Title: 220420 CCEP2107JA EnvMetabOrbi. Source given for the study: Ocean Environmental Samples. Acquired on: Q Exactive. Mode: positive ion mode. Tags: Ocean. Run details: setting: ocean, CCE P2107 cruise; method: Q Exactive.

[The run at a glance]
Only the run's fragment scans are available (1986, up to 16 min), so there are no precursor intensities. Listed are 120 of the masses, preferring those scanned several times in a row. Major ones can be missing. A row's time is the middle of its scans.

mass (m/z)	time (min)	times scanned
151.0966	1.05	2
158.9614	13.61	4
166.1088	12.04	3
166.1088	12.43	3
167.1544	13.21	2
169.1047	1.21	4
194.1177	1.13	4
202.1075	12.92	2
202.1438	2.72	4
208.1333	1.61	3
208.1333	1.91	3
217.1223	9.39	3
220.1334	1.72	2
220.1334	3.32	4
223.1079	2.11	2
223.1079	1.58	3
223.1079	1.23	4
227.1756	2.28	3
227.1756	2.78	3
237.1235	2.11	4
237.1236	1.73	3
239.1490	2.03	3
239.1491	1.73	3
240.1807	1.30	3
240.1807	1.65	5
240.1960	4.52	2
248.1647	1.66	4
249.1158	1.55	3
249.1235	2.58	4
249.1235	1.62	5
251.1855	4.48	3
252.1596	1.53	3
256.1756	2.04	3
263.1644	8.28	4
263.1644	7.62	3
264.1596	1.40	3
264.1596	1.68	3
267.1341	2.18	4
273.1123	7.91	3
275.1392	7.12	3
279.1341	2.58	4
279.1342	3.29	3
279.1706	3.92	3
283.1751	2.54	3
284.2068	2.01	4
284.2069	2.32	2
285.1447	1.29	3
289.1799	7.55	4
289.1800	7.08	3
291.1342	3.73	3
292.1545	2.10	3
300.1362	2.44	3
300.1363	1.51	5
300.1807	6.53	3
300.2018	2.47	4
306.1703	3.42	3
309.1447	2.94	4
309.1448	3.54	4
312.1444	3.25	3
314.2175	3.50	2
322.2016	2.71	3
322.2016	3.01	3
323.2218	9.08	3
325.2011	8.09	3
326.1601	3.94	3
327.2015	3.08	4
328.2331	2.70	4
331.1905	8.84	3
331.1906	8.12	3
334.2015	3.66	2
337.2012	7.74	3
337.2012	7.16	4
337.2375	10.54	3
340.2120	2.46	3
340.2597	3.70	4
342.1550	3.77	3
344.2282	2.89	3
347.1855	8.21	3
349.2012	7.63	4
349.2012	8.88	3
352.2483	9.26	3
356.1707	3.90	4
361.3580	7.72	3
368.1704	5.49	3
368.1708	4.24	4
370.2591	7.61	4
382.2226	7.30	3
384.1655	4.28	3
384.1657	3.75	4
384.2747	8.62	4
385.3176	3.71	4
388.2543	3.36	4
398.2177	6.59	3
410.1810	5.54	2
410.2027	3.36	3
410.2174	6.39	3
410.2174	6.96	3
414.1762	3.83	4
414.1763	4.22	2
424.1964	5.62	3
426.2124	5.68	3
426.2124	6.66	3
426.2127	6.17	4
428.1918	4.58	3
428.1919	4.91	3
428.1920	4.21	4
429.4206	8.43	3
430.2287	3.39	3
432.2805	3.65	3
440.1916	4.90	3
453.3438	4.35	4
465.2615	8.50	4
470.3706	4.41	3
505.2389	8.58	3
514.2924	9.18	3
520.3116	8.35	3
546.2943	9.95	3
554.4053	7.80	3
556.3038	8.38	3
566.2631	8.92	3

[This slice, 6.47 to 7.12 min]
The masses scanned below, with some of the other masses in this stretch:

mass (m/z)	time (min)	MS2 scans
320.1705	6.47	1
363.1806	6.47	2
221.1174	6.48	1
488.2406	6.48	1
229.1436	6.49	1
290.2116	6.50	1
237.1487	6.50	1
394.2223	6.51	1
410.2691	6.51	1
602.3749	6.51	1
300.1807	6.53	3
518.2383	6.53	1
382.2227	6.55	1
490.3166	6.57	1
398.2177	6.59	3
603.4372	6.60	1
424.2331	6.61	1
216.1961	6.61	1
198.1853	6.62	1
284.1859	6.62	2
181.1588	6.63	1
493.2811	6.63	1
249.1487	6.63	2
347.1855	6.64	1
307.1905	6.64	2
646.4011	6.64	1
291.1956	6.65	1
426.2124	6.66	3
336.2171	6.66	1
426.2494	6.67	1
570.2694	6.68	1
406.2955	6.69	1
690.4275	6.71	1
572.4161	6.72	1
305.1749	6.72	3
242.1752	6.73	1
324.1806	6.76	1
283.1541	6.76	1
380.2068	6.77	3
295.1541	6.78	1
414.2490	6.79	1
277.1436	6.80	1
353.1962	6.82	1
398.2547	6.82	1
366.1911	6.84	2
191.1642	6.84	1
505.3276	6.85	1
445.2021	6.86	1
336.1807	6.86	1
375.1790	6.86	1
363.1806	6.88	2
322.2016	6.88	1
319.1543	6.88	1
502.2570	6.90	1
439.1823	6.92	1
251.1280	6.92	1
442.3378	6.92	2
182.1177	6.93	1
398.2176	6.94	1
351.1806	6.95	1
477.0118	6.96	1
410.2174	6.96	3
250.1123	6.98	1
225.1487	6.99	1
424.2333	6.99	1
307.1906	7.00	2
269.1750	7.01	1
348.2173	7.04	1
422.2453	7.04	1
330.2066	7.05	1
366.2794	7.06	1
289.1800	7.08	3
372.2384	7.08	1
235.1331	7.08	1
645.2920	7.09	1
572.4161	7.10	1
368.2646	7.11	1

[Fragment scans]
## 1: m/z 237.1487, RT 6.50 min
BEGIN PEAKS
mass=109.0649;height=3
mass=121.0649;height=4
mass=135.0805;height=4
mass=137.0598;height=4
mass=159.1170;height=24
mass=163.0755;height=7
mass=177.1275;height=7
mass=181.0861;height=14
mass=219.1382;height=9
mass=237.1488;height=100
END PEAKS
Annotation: C14H21O3+; most likely C14H20O3 as [M+H]+. No structure assigned.
Peak formulas, by exact mass: 109.0649: C7H9O+ | 121.0649: C8H9O+ | 135.0805: C9H11O+ | 137.0598: C8H9O2+ | 159.1170: C12H15+ (loss of C2H6O3) | 163.0755: C10H11O2+ (loss of C4H10O) | 177.1275: C12H17O+ (loss of C2H4O2) | 181.0861: C10H13O3+ (loss of C4H8) | 219.1382: C14H19O2+ (loss of H2O) | 237.1488: precursor

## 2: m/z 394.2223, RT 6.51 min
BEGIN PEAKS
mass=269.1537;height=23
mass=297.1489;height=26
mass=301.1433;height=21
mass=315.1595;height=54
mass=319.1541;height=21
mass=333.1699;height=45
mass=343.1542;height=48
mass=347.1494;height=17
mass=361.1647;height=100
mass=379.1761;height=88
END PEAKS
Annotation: Best ion formula, uncertain: C21H32NO6+.

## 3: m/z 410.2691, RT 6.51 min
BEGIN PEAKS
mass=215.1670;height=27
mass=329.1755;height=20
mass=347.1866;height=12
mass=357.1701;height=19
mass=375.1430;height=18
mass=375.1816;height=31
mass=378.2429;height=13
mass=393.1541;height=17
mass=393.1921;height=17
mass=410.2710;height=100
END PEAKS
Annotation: C26H36NO3+; most likely C26H35NO3 as [M+H]+. No structure assigned.

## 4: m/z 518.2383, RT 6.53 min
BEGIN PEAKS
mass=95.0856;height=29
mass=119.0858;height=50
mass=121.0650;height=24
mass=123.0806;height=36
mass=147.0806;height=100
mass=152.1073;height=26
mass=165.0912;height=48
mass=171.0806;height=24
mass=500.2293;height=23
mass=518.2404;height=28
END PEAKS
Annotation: The ion is C27H36NO9+.
Peak formulas, by exact mass: 95.0856: C7H11+ | 119.0858: C9H11+ | 121.0650: C8H9O+ | 123.0806: C8H11O+ | 147.0806: C10H11O+ | 152.1073: C9H14NO+ | 165.0912: C10H13O2+ | 171.0806: C12H11O+ | 500.2293: C27H34NO8+ (loss of H2O) | 518.2404: precursor

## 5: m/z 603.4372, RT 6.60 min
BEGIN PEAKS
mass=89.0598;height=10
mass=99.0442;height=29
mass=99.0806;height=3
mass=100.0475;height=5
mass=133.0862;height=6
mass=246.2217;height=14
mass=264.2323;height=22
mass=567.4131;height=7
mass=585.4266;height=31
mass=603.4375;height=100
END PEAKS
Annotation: C35H59N2O6+; most likely C35H58N2O6 as [M+H]+. No structure assigned.
Peak formulas, by exact mass: 99.0442: C5H7O2+ | 99.0806: C6H11O+ | 246.2217: C17H28N+ | 264.2323: C17H30NO+ | 585.4266: C35H57N2O5+ (loss of H2O) | 603.4375: precursor

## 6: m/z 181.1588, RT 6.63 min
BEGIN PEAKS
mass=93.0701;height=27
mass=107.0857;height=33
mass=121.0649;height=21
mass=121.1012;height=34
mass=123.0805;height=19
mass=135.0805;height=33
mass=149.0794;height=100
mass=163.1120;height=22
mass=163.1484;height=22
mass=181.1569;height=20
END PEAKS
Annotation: The ion is C12H21O+.

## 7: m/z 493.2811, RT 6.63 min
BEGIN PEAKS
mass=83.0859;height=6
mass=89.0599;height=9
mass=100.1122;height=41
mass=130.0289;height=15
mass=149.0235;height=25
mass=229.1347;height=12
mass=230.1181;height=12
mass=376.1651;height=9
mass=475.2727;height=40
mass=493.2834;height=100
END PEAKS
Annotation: Low-mass fragments fit 100.1122 C6H14N+, 89.0599 C4H9O2+, 83.0859 C6H11+. No confident formula. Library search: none.

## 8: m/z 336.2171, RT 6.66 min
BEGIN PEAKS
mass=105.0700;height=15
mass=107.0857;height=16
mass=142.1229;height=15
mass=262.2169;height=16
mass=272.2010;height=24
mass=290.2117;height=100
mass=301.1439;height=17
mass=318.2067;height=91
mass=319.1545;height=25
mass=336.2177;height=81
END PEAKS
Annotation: The ion is C19H30NO4+.
Peak formulas, by exact mass: 105.0700: C8H9+ | 107.0857: C8H11+ | 142.1229: C8H16NO+ | 262.2169: C17H28NO+ (loss of C2H2O3) | 272.2010: C18H26NO+ (loss of CH2O2 + H2O) | 290.2117: C18H28NO2+ (loss of CH2O2) | 318.2067: C19H28NO3+ (loss of H2O) | 336.2177: precursor

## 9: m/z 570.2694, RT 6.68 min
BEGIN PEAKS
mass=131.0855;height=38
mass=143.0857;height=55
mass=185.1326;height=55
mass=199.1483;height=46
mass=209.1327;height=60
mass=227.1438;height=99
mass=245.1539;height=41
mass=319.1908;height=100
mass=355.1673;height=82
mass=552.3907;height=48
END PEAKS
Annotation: Low-mass fragments fit 143.0857 C11H11+, 131.0855 C10H11+. No confident formula. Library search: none.

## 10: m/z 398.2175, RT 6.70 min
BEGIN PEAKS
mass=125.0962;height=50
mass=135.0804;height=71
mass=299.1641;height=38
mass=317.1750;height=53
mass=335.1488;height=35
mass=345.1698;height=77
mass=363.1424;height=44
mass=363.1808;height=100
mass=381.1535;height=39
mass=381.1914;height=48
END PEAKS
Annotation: C20H32NO7+; most likely C20H28O7 as [M+NH4]+. No structure assigned.
Peak formulas, by exact mass: 125.0962: C8H13O+ | 135.0804: C9H11O+ | 299.1641: C19H23O3+ | 317.1750: C19H25O4+ | 335.1488: C18H23O6+ | 345.1698: C20H25O5+ (loss of 2 H2O + NH3) | 363.1808: C20H27O6+ (loss of H2O + NH3) | 381.1914: C20H29O7+ (loss of NH3)

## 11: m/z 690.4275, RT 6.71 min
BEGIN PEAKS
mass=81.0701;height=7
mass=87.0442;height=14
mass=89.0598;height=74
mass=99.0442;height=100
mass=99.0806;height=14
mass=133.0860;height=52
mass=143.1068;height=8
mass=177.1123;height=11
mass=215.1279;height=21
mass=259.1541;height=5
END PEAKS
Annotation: C31H64NO15+; most likely C31H60O15 as [M+NH4]+. No structure assigned.
Peak formulas, by exact mass: 81.0701: C6H9+ | 87.0442: C4H7O2+ | 89.0598: C4H9O2+ | 99.0442: C5H7O2+ | 99.0806: C6H11O+ | 143.1068: C8H15O2+ | 177.1123: C8H17O4+ | 215.1279: C11H19O4+ | 259.1541: C13H23O5+
Candidates for C31H60O15 [M+NH4]+, with the chance of each: 19% C#CCOCCOCCOCCOCCOCCOCCOCCOCCOCCOCCOCCOCCOCCOCCO | 6% C=CC(=O)OCCOCCOCCOCCOCCOCCOCCOCCOCCOCCOCCOCCOCCOCC | 75% something else

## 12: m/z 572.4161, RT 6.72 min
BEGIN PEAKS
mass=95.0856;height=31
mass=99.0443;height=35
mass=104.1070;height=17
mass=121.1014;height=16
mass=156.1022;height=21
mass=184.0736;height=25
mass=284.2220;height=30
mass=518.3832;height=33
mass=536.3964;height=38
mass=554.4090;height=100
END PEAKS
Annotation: C31H58NO8+; most likely C31H57NO8 as [M+H]+. No structure assigned.
Peak formulas, by exact mass: 95.0856: C7H11+ | 99.0443: C5H7O2+ | 104.1070: C5H14NO+ | 156.1022: C8H14NO2+ | 284.2220: C16H30NO3+ | 518.3832: C31H52NO5+ (loss of 3 H2O) | 536.3964: C31H54NO6+ (loss of 2 H2O)

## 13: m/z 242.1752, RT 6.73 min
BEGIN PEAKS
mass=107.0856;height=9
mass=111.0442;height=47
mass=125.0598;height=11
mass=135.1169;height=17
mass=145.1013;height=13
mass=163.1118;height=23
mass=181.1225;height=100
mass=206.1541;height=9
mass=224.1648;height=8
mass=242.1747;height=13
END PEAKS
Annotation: The ion is C13H24NO3+.
Peak formulas, by exact mass: 107.0856: C8H11+ | 111.0442: C6H7O2+ | 125.0598: C7H9O2+ | 135.1169: C10H15+ | 163.1118: C11H15O+ | 181.1225: C11H17O2+ (loss of C2H7NO) | 206.1541: C13H20NO+ (loss of 2 H2O) | 224.1648: C13H22NO2+ (loss of H2O) | 242.1747: precursor

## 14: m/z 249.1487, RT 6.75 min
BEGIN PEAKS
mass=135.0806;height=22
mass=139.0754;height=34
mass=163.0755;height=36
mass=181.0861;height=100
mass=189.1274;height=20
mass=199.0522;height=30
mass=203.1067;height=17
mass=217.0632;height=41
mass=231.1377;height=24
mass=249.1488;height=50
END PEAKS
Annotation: The ion is C15H21O3+.
Peak formulas, by exact mass: 135.0806: C9H11O+ | 139.0754: C8H11O2+ | 163.0755: C10H11O2+ (loss of C5H10O) | 181.0861: C10H13O3+ (loss of C5H8) | 189.1274: C13H17O+ (loss of C2H4O2) | 203.1067: C13H15O2+ (loss of C2H6O) | 231.1377: C15H19O2+ (loss of H2O) | 249.1488: precursor

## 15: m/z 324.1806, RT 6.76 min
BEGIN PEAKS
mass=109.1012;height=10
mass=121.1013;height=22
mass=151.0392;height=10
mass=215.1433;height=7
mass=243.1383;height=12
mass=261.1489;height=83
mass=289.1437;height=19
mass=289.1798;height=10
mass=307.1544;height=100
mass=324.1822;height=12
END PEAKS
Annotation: C17H26NO5+; most likely C17H22O5 as [M+NH4]+. No structure assigned.
Peak formulas, by exact mass: 109.1012: C8H13+ | 151.0392: C8H7O3+ | 215.1433: C15H19O+ | 243.1383: C16H19O2+ | 261.1489: C16H21O3+ (loss of CH5NO2) | 289.1437: C17H21O4+ (loss of H2O + NH3) | 307.1544: C17H23O5+ (loss of NH3) | 324.1822: precursor

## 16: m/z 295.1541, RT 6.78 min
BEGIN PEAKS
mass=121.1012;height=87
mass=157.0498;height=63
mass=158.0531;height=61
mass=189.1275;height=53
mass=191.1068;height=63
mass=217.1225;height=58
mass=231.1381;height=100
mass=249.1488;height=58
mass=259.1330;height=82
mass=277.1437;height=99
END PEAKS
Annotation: C16H23O5+; most likely C16H22O5 as [M+H]+. No structure assigned.
Peak formulas, by exact mass: 157.0498: C7H9O4+ | 189.1275: C13H17O+ | 191.1068: C12H15O2+ | 217.1225: C14H17O2+ (loss of C2H6O3) | 231.1381: C15H19O2+ (loss of CH2O2 + H2O) | 249.1488: C15H21O3+ (loss of CH2O2) | 259.1330: C16H19O3+ (loss of 2 H2O) | 277.1437: C16H21O4+ (loss of H2O)

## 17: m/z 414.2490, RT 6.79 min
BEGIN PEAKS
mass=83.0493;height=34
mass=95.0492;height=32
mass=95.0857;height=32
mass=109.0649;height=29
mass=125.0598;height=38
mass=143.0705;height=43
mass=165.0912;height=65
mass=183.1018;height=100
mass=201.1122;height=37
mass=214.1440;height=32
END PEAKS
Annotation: The ion is C21H36NO7+.
Peak formulas, by exact mass: 83.0493: C5H7O+ | 95.0492: C6H7O+ | 95.0857: C7H11+ | 109.0649: C7H9O+ | 125.0598: C7H9O2+ | 143.0705: C7H11O3+ | 165.0912: C10H13O2+ | 183.1018: C10H15O3+ | 201.1122: C10H17O4+ | 214.1440: C11H20NO3+

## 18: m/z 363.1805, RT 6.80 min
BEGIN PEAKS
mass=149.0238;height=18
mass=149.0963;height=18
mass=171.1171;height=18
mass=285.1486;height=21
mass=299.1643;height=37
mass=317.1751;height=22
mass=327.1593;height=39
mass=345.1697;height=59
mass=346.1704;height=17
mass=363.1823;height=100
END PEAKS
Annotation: The ion is C20H27O6+.
Peak formulas, by exact mass: 149.0238: C8H5O3+ | 149.0963: C10H13O+ | 171.1171: C13H15+ | 285.1486: C18H21O3+ (loss of C2H6O3) | 299.1643: C19H23O3+ (loss of CH2O2 + H2O) | 317.1751: C19H25O4+ (loss of CH2O2) | 327.1593: C20H23O4+ (loss of 2 H2O) | 345.1697: C20H25O5+ (loss of H2O) | 363.1823: precursor

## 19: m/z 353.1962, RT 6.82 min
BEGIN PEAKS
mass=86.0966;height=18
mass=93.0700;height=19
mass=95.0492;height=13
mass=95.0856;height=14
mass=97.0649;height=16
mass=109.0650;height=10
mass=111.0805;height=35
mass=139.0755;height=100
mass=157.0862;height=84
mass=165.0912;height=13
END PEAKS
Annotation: Best formula C19H28O6 as [M+H]+; not identified further.
Peak formulas, by exact mass: 93.0700: C7H9+ | 95.0492: C6H7O+ | 95.0856: C7H11+ | 97.0649: C6H9O+ | 109.0650: C7H9O+ | 111.0805: C7H11O+ | 139.0755: C8H11O2+ | 157.0862: C8H13O3+ | 165.0912: C10H13O2+

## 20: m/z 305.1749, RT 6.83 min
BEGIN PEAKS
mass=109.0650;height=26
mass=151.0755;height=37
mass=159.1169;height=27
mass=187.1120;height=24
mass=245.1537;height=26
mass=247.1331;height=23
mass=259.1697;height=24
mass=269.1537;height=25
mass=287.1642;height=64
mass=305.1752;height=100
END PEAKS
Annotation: The ion is C18H25O4+.
Peak formulas, by exact mass: 109.0650: C7H9O+ | 151.0755: C9H11O2+ | 159.1169: C12H15+ | 187.1120: C13H15O+ | 245.1537: C16H21O2+ (loss of C2H4O2) | 247.1331: C15H19O3+ (loss of C3H6O) | 259.1697: C17H23O2+ (loss of CH2O2) | 269.1537: C18H21O2+ (loss of 2 H2O) | 287.1642: C18H23O3+ (loss of H2O) | 305.1752: precursor

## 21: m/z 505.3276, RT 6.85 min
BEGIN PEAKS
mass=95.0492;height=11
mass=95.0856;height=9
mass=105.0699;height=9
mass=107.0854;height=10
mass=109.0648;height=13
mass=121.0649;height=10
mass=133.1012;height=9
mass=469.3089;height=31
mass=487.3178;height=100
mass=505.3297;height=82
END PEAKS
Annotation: The ion is C28H45N2O6+.
Peak formulas, by exact mass: 95.0492: C6H7O+ | 95.0856: C7H11+ | 105.0699: C8H9+ | 107.0854: C8H11+ | 109.0648: C7H9O+ | 121.0649: C8H9O+ | 487.3178: C28H43N2O5+ (loss of H2O) | 505.3297: precursor

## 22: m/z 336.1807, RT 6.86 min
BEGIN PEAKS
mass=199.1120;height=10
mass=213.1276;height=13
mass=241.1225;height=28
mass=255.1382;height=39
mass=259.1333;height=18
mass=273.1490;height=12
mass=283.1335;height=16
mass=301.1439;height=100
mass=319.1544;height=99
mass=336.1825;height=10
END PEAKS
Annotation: C18H26NO5+; most likely C18H22O5 as [M+NH4]+. No structure assigned.
Peak formulas, by exact mass: 199.1120: C14H15O+ | 213.1276: C15H17O+ | 241.1225: C16H17O2+ | 255.1382: C17H19O2+ | 259.1333: C16H19O3+ (loss of C2H7NO2) | 273.1490: C17H21O3+ (loss of CH5NO2) | 283.1335: C18H19O3+ (loss of 2 H2O + NH3) | 301.1439: C18H21O4+ (loss of H2O + NH3) | 319.1544: C18H23O5+ (loss of NH3) | 336.1825: precursor

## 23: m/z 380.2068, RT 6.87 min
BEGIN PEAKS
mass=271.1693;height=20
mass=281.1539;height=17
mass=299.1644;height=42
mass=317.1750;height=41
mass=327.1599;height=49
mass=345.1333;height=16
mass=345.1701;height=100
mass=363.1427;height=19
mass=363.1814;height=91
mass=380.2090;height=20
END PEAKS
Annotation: C20H30NO6+; most likely C20H26O6 as [M+NH4]+. No structure assigned.
Peak formulas, by exact mass: 271.1693: C18H23O2+ | 281.1539: C19H21O2+ | 299.1644: C19H23O3+ | 317.1750: C19H25O4+ (loss of CH5NO2) | 327.1599: C20H23O4+ (loss of 2 H2O + NH3) | 345.1701: C20H25O5+ (loss of H2O + NH3) | 363.1814: C20H27O6+ (loss of NH3) | 380.2090: precursor

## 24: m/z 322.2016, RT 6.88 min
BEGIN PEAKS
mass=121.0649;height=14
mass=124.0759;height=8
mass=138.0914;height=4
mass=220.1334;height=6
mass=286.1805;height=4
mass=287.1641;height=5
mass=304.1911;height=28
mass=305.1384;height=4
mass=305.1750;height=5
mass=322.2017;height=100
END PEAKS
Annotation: The ion is C18H28NO4+.
Peak formulas, by exact mass: 121.0649: C8H9O+ | 124.0759: C7H10NO+ | 138.0914: C8H12NO+ | 220.1334: C13H18NO2+ | 286.1805: C18H24NO2+ (loss of 2 H2O) | 287.1641: C18H23O3+ (loss of H2O + NH3) | 304.1911: C18H26NO3+ (loss of H2O) | 305.1750: C18H25O4+ (loss of NH3) | 322.2017: precursor

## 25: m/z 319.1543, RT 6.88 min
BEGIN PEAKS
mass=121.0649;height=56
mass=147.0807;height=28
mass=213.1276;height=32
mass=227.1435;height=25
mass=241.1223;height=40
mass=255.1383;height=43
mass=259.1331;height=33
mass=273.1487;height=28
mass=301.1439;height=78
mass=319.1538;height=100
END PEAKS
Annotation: Elutes with scan 22, and together they fit one molecule, C18H22O5, as [M+NH4]+ there and [M+H]+ here. So this ion is probably C18H23O5+.
Peak formulas, by exact mass: 121.0649: C8H9O+ | 147.0807: C10H11O+ | 213.1276: C15H17O+ | 227.1435: C16H19O+ (loss of C2H4O4) | 241.1223: C16H17O2+ (loss of C2H6O3) | 255.1383: C17H19O2+ (loss of CH2O2 + H2O) | 259.1331: C16H19O3+ (loss of C2H4O2) | 273.1487: C17H21O3+ (loss of CH2O2) | 301.1439: C18H21O4+ (loss of H2O) | 319.1538: precursor

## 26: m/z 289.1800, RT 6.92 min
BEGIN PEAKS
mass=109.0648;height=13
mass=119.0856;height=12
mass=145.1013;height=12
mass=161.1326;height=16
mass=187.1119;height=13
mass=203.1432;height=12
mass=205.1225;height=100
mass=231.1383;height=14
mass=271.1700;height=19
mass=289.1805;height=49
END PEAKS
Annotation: The ion is C18H25O3+.
Peak formulas, by exact mass: 109.0648: C7H9O+ | 119.0856: C9H11+ | 161.1326: C12H17+ | 187.1119: C13H15O+ | 203.1432: C14H19O+ (loss of C4H6O2) | 205.1225: C13H17O2+ (loss of C5H8O) | 231.1383: C15H19O2+ (loss of C3H6O) | 271.1700: C18H23O2+ (loss of H2O) | 289.1805: precursor

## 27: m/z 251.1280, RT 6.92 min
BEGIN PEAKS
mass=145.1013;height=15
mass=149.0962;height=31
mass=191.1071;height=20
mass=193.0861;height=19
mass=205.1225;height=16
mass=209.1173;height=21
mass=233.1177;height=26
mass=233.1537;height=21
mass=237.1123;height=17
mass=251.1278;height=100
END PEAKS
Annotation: The ion is C14H19O4+.
Peak formulas, by exact mass: 149.0962: C10H13O+ | 191.1071: C12H15O2+ (loss of C2H4O2) | 193.0861: C11H13O3+ (loss of C3H6O) | 205.1225: C13H17O2+ (loss of CH2O2) | 209.1173: C12H17O3+ (loss of C2H2O) | 233.1177: C14H17O3+ (loss of H2O) | 237.1123: C13H17O4+ (loss of CH2) | 251.1278: precursor

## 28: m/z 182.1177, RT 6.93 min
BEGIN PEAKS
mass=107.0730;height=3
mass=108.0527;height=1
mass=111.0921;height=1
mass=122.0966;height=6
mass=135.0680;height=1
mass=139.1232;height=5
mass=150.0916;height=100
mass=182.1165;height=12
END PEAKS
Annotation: C10H16NO2+; most likely C10H15NO2 as [M+H]+. No structure assigned. Class: Pyridines and derivatives.
Peak formulas, by exact mass: 122.0966: C8H12N+ (loss of C2H4O2) | 150.0916: C9H12NO+ (loss of CH4O) | 182.1165: precursor

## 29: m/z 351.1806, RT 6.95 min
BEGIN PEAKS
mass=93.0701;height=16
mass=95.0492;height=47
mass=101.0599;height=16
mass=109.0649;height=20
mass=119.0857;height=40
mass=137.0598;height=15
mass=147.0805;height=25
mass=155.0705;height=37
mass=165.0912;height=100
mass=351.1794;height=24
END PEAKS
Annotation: C19H27O6+; most likely C19H26O6 as [M+H]+. No structure assigned.
Peak formulas, by exact mass: 93.0701: C7H9+ | 95.0492: C6H7O+ | 101.0599: C5H9O2+ | 109.0649: C7H9O+ | 119.0857: C9H11+ | 137.0598: C8H9O2+ | 147.0805: C10H11O+ | 155.0705: C8H11O3+ | 165.0912: C10H13O2+ | 351.1794: precursor

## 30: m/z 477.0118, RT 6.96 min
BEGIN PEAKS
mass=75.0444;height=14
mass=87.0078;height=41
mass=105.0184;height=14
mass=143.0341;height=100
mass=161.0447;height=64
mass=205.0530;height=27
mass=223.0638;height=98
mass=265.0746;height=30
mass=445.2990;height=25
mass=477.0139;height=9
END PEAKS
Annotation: Low-mass fragments fit 161.0447 C6H9O5+, 143.0341 C6H7O4+, 105.0184 C3H5O4+, 87.0078 C3H3O3+, 75.0444 C3H7O2+. No confident formula. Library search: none.

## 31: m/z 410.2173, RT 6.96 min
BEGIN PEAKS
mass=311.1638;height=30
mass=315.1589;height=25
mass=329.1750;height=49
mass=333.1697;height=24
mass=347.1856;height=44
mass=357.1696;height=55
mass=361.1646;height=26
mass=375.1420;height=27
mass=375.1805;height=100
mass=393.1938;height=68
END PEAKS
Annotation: C21H32NO7+; most likely C21H28O7 as [M+NH4]+. No structure assigned.
Peak formulas, by exact mass: 311.1638: C20H23O3+ | 315.1589: C19H23O4+ | 329.1750: C20H25O4+ | 333.1697: C19H25O5+ (loss of C2H7NO2) | 347.1856: C20H27O5+ (loss of CH5NO2) | 357.1696: C21H25O5+ (loss of 2 H2O + NH3) | 361.1646: C20H25O6+ | 375.1805: C21H27O6+ (loss of H2O + NH3)

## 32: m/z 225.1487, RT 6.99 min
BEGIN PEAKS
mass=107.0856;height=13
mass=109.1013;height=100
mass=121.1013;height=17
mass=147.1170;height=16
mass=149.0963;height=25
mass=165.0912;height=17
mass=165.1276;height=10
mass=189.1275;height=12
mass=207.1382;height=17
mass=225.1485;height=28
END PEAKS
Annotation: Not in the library, but it fragments like 7-methylidene-10-oxo-4-propan-2-ylundec-5-enoic acid (C=C(C=CC(CCC(=O)O)C(C)C)CCC(C)=O) offset by -28.0313 = -C2H4. Likely C13H20O3, observed as [M+H]+. The scaffold is a hypothesis.
Peak formulas, by exact mass: 107.0856: C8H11+ | 109.1013: C8H13+ | 147.1170: C11H15+ (loss of C2H6O3) | 149.0963: C10H13O+ (loss of C3H8O2) | 165.0912: C10H13O2+ (loss of C3H8O) | 165.1276: C11H17O+ (loss of C2H4O2) | 189.1275: C13H17O+ (loss of 2 H2O) | 207.1382: C13H19O2+ (loss of H2O) | 225.1485: precursor

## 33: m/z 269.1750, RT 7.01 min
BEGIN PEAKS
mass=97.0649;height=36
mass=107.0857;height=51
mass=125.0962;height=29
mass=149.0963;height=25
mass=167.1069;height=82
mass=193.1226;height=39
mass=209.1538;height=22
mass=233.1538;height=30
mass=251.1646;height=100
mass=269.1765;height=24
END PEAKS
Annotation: The ion is C15H25O4+.
Peak formulas, by exact mass: 97.0649: C6H9O+ | 107.0857: C8H11+ | 125.0962: C8H13O+ | 149.0963: C10H13O+ | 167.1069: C10H15O2+ | 193.1226: C12H17O2+ (loss of C3H8O2) | 209.1538: C13H21O2+ (loss of C2H4O2) | 233.1538: C15H21O2+ (loss of 2 H2O) | 251.1646: C15H23O3+ (loss of H2O) | 269.1765: precursor

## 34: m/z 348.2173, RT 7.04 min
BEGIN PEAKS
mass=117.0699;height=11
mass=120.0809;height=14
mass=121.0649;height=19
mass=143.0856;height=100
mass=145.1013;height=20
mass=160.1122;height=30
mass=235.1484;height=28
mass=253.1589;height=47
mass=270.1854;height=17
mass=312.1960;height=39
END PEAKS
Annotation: The ion is C20H30NO4+.
Peak formulas, by exact mass: 117.0699: C9H9+ | 120.0809: C8H10N+ | 121.0649: C8H9O+ | 143.0856: C11H11+ | 160.1122: C11H14N+ | 235.1484: C18H19+ | 253.1589: C18H21O+ | 270.1854: C18H24NO+ (loss of C2H6O3) | 312.1960: C20H26NO2+ (loss of 2 H2O)

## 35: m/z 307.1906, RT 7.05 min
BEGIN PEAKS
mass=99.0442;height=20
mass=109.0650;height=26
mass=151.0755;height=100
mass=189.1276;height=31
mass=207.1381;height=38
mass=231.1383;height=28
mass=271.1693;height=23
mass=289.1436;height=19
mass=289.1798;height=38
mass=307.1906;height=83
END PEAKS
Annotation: The ion is C18H27O4+.
Peak formulas, by exact mass: 99.0442: C5H7O2+ | 109.0650: C7H9O+ | 151.0755: C9H11O2+ | 189.1276: C13H17O+ | 207.1381: C13H19O2+ | 231.1383: C15H19O2+ (loss of C3H8O2) | 271.1693: C18H23O2+ (loss of 2 H2O) | 289.1798: C18H25O3+ (loss of H2O) | 307.1906: precursor

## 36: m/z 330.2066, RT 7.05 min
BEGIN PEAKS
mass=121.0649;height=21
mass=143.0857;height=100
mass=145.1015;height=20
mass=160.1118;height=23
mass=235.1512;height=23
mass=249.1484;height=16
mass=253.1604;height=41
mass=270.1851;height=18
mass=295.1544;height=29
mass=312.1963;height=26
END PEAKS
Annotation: The ion is C20H28NO3+.
Peak formulas, by exact mass: 121.0649: C8H9O+ | 143.0857: C11H11+ | 160.1118: C11H14N+ | 249.1484: C15H21O3+ (loss of C5H7N) | 270.1851: C18H24NO+ (loss of C2H4O2) | 312.1963: C20H26NO2+ (loss of H2O)

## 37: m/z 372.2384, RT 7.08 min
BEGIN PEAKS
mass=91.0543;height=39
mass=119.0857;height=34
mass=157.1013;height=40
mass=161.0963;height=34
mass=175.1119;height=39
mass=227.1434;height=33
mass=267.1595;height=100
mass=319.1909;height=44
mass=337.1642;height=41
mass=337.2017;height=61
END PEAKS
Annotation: C19H34NO6+; most likely C19H30O6 as [M+NH4]+. No structure assigned.
Peak formulas, by exact mass: 91.0543: C7H7+ | 119.0857: C9H11+ | 157.1013: C12H13+ | 161.0963: C11H13O+ | 175.1119: C12H15O+ | 227.1434: C16H19O+ | 267.1595: C15H23O4+ | 319.1909: C19H27O4+ (loss of 2 H2O + NH3) | 337.2017: C19H29O5+ (loss of H2O + NH3)

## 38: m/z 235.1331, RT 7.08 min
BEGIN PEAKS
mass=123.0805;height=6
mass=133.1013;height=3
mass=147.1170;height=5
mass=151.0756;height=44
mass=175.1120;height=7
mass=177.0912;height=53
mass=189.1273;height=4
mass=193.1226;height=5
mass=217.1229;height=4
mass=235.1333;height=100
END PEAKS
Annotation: The ion is C14H19O3+.
Peak formulas, by exact mass: 123.0805: C8H11O+ | 147.1170: C11H15+ (loss of C3H4O3) | 151.0756: C9H11O2+ (loss of C5H8O) | 175.1120: C12H15O+ (loss of C2H4O2) | 177.0912: C11H13O2+ (loss of C3H6O) | 189.1273: C13H17O+ (loss of CH2O2) | 193.1226: C12H17O2+ (loss of C2H2O) | 217.1229: C14H17O2+ (loss of H2O) | 235.1333: precursor

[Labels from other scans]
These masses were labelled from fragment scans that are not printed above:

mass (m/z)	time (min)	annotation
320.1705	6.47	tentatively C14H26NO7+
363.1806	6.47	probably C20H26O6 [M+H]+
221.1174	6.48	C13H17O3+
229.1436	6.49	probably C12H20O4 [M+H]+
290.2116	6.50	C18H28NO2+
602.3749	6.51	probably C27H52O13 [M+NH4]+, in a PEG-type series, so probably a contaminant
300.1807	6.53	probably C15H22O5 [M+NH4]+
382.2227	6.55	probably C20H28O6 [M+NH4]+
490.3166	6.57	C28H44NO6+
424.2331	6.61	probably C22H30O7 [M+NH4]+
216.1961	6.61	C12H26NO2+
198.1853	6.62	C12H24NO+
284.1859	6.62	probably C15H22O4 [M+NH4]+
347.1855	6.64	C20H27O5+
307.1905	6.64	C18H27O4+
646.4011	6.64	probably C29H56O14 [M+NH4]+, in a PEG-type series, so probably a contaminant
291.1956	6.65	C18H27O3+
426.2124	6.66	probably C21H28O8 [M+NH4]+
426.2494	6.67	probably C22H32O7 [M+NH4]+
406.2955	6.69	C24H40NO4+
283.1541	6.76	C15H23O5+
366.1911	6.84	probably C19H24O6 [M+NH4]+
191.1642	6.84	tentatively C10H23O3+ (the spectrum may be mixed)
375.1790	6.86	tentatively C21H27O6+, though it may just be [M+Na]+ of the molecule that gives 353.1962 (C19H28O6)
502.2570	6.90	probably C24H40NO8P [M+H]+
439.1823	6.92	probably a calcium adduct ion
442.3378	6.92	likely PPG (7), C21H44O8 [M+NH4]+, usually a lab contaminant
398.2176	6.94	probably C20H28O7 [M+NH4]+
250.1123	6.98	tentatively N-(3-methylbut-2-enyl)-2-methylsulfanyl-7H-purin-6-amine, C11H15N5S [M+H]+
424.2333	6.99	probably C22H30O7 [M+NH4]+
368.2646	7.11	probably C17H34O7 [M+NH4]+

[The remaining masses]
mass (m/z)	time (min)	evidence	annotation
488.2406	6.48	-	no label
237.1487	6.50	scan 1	probably C14H20O3 [M+H]+
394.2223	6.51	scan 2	tentatively C21H32NO6+
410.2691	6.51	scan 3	probably C26H35NO3 [M+H]+
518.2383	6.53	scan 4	C27H36NO9+
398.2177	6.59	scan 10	probably C20H28O7 [M+NH4]+
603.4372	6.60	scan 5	probably C35H58N2O6 [M+H]+
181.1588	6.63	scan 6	probably C12H21O+
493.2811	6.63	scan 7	no label
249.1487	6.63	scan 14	C15H21O3+
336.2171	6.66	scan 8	C19H30NO4+
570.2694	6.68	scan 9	no label
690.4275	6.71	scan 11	probably C31H60O15 [M+NH4]+, in a PEG-type series, so probably a contaminant
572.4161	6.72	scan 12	probably C31H57NO8 [M+H]+
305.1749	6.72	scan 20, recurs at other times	C18H25O4+ (perhaps background, or a peak's tail)
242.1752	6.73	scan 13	C13H24NO3+
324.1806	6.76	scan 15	probably C17H22O5 [M+NH4]+
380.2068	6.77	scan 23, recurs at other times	probably C20H26O6 [M+NH4]+ (perhaps background, or a peak's tail)
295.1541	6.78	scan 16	probably C16H22O5 [M+H]+
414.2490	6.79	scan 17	C21H36NO7+
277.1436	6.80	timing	probably [M+H-H2O]+ of the molecule that gives 295.1541 (C16H22O5)
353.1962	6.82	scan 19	probably C19H28O6 [M+H]+
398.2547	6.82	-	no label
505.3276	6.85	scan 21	C28H45N2O6+
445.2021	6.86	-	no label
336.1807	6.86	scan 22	probably C18H22O5 [M+NH4]+
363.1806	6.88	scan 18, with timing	probably [M+H-H2O]+ of the molecule that gives 398.2176 (C20H28O7)
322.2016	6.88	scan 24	C18H28NO4+
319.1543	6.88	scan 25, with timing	probably [M+H]+ of the molecule that gives 336.1807 (C18H22O5)
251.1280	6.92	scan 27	C14H19O4+
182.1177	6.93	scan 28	probably C10H15NO2 [M+H]+
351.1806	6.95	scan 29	probably C19H26O6 [M+H]+
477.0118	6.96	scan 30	no label
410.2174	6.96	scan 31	probably C21H28O7 [M+NH4]+
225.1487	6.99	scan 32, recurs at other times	probably C13H20O3 [M+H]+ (perhaps background, or a peak's tail)
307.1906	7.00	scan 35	C18H27O4+
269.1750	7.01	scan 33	C15H25O4+
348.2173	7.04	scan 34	C20H30NO4+
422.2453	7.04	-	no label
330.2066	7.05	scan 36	C20H28NO3+
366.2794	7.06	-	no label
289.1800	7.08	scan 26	C18H25O3+
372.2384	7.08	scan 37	probably C19H30O6 [M+NH4]+
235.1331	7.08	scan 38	C14H19O3+
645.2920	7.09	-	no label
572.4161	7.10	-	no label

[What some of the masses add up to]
- At 6.78 min, 2 masses probably come from one molecule, C16H22O5: 295.1541 [M+H]+ and 277.1436 [M+H-H2O]+.
- At 6.86 min, 2 masses probably come from one molecule, C18H22O5: 336.1807 [M+NH4]+ and 319.1543 [M+H]+.
- At 6.94 min, 2 masses probably come from one molecule, C20H28O7: 398.2176 [M+NH4]+ and 363.1806 [M+H-H2O]+.